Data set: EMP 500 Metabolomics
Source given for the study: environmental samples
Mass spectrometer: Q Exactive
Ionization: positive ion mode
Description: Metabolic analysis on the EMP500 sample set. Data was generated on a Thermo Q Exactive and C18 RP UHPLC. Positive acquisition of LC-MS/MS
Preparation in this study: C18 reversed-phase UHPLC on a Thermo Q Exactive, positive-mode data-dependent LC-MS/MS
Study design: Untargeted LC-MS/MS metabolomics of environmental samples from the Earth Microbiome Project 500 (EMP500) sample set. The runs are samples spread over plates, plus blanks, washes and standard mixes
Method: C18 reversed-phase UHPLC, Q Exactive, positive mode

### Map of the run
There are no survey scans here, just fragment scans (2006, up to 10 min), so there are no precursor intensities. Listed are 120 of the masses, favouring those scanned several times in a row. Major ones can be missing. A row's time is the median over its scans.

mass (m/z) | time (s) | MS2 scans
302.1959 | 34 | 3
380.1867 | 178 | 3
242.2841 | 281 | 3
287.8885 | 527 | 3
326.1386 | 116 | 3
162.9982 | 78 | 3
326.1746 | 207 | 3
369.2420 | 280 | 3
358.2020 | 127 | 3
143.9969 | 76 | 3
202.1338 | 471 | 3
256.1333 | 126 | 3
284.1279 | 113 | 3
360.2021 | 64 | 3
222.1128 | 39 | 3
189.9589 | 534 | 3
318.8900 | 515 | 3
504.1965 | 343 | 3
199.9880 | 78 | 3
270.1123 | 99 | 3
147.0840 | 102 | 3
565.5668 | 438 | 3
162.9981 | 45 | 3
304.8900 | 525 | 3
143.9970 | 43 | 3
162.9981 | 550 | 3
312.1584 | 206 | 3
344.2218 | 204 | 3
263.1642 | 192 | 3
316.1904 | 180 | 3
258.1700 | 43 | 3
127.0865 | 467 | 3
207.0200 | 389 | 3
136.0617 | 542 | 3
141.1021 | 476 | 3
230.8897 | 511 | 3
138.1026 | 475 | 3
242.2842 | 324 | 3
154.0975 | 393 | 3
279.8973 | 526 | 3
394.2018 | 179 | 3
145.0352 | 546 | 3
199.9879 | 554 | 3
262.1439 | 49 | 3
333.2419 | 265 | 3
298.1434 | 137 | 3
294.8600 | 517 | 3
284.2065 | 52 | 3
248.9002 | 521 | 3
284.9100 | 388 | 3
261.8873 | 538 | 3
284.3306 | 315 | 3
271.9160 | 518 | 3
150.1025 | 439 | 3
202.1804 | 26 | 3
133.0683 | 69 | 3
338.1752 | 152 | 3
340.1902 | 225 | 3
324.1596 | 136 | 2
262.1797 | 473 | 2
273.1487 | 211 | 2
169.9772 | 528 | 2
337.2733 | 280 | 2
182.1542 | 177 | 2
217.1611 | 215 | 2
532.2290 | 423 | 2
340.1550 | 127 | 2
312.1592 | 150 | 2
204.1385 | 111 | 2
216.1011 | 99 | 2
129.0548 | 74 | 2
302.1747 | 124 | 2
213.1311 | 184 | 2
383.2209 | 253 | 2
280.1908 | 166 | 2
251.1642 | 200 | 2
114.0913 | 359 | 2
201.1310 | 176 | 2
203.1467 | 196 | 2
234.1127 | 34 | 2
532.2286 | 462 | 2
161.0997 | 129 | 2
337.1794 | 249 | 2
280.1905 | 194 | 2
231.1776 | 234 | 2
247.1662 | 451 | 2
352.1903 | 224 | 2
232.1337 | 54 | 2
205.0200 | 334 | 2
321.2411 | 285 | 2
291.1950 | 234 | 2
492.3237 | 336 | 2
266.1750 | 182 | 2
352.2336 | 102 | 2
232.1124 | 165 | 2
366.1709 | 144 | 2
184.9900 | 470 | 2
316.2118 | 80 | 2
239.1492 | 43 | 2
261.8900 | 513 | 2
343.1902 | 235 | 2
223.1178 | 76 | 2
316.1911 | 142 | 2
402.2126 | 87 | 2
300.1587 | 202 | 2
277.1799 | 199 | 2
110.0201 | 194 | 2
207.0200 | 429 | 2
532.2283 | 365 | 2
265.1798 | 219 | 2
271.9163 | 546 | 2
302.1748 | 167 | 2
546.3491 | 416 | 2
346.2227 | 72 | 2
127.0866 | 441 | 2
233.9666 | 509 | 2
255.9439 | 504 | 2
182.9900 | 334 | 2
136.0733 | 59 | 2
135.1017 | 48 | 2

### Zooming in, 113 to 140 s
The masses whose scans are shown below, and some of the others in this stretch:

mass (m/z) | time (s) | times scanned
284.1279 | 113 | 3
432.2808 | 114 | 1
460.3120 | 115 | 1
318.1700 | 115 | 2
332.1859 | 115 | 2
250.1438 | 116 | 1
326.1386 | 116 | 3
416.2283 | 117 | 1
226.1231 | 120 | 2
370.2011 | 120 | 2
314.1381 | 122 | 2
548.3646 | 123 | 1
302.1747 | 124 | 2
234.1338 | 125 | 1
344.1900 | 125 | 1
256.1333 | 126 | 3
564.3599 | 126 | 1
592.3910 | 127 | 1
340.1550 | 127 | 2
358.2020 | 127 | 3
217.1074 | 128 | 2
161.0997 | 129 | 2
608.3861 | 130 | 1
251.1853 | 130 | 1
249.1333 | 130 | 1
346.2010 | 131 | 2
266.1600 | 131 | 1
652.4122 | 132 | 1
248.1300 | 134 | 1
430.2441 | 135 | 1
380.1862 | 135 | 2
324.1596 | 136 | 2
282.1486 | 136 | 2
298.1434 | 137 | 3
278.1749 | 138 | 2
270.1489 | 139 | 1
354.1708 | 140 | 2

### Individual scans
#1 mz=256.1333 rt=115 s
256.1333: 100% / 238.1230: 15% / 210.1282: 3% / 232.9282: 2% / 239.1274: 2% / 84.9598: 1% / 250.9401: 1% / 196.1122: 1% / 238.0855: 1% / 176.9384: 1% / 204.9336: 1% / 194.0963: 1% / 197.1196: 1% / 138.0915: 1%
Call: Fragment formulas: 238.1230 C16H16NO+, 210.1282 C15H16N+, 196.1122 C14H14N+, 194.0963 C14H12N+. Composition C16H18NO2+; not identified further.

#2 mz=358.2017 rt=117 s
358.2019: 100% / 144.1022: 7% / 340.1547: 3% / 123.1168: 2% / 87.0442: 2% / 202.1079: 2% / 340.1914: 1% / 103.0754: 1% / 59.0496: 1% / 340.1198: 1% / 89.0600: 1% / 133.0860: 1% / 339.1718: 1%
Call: Composition C21H28NO4+; not identified further. Class: Prenol lipids.

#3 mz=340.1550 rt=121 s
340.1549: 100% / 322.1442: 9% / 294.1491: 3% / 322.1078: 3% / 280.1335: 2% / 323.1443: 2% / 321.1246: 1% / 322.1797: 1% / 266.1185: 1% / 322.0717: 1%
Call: Assigned ions: 322.1442 C20H20NO3+, 294.1491 C19H20NO2+, 280.1335 C18H18NO2+, 266.1185 C17H16NO2+. Composition C20H22NO4+; not identified further.

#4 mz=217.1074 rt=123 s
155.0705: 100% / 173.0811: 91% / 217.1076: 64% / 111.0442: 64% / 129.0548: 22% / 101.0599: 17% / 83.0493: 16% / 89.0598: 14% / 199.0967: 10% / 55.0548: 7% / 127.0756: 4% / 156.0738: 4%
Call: Peaks explained: 173.0811 C8H13O4+, 155.0705 C8H11O3+, 129.0548 C6H9O3+, 111.0442 C6H7O2+, 101.0599 C5H9O2+, 83.0493 C5H7O+. Composition C10H17O5+; not identified further.

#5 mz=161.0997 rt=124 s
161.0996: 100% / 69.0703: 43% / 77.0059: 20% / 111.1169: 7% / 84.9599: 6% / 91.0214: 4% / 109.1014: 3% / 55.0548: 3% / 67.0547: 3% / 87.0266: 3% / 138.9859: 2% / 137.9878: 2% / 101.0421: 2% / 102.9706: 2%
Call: Assigned product ions: 111.1169 C8H15+, 77.0059 C2H5OS+, 69.0703 C5H9+. C8H17OS+; most likely C8H16OS as [M+H]+. No structure assigned.
Ranked candidates for C8H16OS [M+H]+:
- 0.22 1-sulfinyloctane, CCCCCCCC=S=O
- 0.04 3-butyl-1-oxido-2,3,4,5-tetrahydrothiophen-1-ium, CCCCC1CC[S+]([O-])C1
- 0.04 2,4,6-trimethylthiane 1-oxide, CC1CC(C)S(=O)C(C)C1
- 0.70 something else

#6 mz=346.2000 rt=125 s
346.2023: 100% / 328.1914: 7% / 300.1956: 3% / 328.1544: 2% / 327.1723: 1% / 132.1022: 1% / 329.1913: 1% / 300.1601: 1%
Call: Fragments: 328.1914 C20H26NO3+, 300.1956 C19H26NO2+. Composition C20H28NO4+; not identified further.

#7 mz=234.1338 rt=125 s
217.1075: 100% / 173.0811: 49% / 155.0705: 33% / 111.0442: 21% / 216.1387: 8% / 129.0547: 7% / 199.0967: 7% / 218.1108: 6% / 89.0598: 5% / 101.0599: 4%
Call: Fragments: 217.1075 C10H17O5+, 173.0811 C8H13O4+. Composition C10H20NO5+; not identified further.

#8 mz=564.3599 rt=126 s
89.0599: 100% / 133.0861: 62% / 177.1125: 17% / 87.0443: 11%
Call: Fragment formulas: 133.0861 C6H13O3+, 89.0599 C4H9O2+. Neutral formula C24H50O13 ([M+NH4]+); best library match dodecaethylene glycol, SMILES OCCOCCOCCOCCOCCOCCOCCOCCOCCOCCOCCOCCO. Belongs to Organic oxygen compounds > Organooxygen compounds.

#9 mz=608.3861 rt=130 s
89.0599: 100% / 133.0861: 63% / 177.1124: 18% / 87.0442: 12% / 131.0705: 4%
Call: Peaks explained: 177.1124 C8H17O4+, 133.0861 C6H13O3+, 89.0599 C4H9O2+, 87.0442 C4H7O2+. Formula C26H54O14, ion [M+NH4]+. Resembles HO-PEG13-OH (OCCOCCOCCOCCOCCOCCOCCOCCOCCOCCOCCOCCOCCO) but not peak for peak; possibly an isomer.

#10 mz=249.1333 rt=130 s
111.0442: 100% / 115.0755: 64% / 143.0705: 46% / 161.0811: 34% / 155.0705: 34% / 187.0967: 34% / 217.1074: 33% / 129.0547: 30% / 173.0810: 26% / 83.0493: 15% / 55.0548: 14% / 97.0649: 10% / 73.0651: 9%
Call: Fragment formulas: 161.0811 C7H13O4+, 143.0705 C7H11O3+, 115.0755 C6H11O2+, 111.0442 C6H7O2+. C11H21O6+; most likely C11H20O6 as [M+H]+. No structure assigned.
Ranked candidates for C11H20O6 [M+H]+:
- 0.13 6-O-[2-(2-hydroxyethoxy)ethyl] 1-O-methyl hexanedioate, COC(=O)CCCCC(=O)OCCOCCO (in silico)
- 0.04 O=C(O)CCCCCC(=O)OCCOCCO (in silico)
- 0.83 something else

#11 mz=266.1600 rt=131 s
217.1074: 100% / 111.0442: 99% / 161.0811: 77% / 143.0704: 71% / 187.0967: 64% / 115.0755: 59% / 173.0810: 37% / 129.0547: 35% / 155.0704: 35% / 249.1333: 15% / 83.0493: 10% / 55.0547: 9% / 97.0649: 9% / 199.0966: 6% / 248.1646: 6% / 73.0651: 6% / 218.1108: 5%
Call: Elutes with scan 10, and the two masses fit one molecule, C11H20O6, as [M+H]+ there and [M+NH4]+ here. The ion is then C11H24NO6+.
Ranked candidates for C11H20O6 [M+NH4]+:
- 0.15 6-O-[2-(2-hydroxyethoxy)ethyl] 1-O-methyl hexanedioate, COC(=O)CCCCC(=O)OCCOCCO (in silico)
- 0.03 O=C(O)CCCCCC(=O)OCCOCCO (in silico)
- 0.82 something else

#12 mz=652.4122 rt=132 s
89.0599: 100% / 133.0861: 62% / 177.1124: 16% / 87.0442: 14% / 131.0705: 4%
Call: Level 3: C28H58O15 | [M+NH4]+ | HO-PEG14-OH or isomer | OCCOCCOCCOCCOCCOCCOCCOCCOCCOCCOCCOCCOCCOCCO

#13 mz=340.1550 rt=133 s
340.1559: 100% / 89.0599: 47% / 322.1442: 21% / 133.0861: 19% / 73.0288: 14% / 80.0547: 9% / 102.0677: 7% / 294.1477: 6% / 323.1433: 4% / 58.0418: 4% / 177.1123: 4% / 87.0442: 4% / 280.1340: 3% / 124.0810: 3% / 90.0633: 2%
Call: Peaks explained: 322.1442 C20H20NO3+, 294.1477 C19H20NO2+, 280.1340 C18H18NO2+, 87.0442 C4H7O2+, 73.0288 C3H5O2+. Ion formula probably C20H22NO4+.

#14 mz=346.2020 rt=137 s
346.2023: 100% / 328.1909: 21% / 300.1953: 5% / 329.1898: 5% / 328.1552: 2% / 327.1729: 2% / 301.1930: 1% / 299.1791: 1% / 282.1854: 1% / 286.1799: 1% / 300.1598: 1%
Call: Fragments: 328.1909 C20H26NO3+, 300.1953 C19H26NO2+, 286.1799 C18H24NO2+, 282.1854 C19H24NO+. Composition C20H28NO4+; not identified further.

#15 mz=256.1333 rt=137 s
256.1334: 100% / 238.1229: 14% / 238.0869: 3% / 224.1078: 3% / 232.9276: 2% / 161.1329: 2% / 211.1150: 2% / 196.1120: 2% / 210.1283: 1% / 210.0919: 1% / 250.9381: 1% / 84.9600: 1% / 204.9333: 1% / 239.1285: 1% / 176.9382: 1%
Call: Peaks explained: 238.1229 C16H16NO+, 224.1078 C15H14NO+, 210.1283 C15H16N+, 196.1120 C14H14N+. Composition C16H18NO2+; not identified further.

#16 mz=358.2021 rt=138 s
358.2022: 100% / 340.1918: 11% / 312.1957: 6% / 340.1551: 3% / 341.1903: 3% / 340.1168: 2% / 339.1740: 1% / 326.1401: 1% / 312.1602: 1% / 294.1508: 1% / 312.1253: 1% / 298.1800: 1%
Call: Fragment formulas: 340.1918 C21H26NO3+, 312.1957 C20H26NO2+, 312.1602 C19H22NO3+, 294.1508 C19H20NO2+. Composition C21H28NO4+; not identified further.

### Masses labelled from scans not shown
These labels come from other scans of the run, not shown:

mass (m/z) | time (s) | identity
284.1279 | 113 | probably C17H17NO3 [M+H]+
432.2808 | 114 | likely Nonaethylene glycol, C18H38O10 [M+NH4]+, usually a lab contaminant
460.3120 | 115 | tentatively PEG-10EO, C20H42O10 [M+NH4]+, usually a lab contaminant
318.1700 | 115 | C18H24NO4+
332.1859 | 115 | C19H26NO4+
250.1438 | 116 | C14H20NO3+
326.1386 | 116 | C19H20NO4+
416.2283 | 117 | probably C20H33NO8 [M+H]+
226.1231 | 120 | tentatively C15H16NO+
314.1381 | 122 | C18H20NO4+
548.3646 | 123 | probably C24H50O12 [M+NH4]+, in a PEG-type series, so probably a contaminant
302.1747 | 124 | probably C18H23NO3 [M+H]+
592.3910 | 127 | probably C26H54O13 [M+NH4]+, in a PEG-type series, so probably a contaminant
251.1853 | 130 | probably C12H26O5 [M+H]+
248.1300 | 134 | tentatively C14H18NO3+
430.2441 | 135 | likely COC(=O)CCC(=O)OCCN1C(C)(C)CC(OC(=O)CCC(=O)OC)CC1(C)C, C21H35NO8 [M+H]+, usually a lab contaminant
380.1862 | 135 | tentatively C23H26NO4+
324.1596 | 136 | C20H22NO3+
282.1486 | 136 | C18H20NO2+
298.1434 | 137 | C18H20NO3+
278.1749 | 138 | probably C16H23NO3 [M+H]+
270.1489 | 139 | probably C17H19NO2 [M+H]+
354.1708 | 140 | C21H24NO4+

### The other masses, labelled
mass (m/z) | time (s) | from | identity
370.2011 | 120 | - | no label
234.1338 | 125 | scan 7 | C10H20NO5+
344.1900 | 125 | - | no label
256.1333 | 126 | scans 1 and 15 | C16H18NO2+
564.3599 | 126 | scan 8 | putatively dodecaethylene glycol, C24H50O13 [M+NH4]+, usually a lab contaminant
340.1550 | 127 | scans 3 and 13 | C20H22NO4+
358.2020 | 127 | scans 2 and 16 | C21H28NO4+
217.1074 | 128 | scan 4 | C10H17O5+
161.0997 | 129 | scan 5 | probably C8H16OS [M+H]+
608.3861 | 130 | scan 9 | tentatively HO-PEG13-OH or an isomer, C26H54O14 [M+NH4]+, usually a lab contaminant
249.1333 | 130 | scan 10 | probably C11H20O6 [M+H]+
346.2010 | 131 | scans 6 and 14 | C20H28NO4+
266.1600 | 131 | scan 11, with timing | probably [M+NH4]+ of the molecule that gives 249.1333 (C11H20O6)
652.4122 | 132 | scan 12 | tentatively HO-PEG14-OH or an isomer, C28H58O15 [M+NH4]+, usually a lab contaminant

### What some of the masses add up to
- At 130 s, 2 masses probably come from one molecule, C11H20O6: 249.1333 [M+H]+ and 266.1600 [M+NH4]+.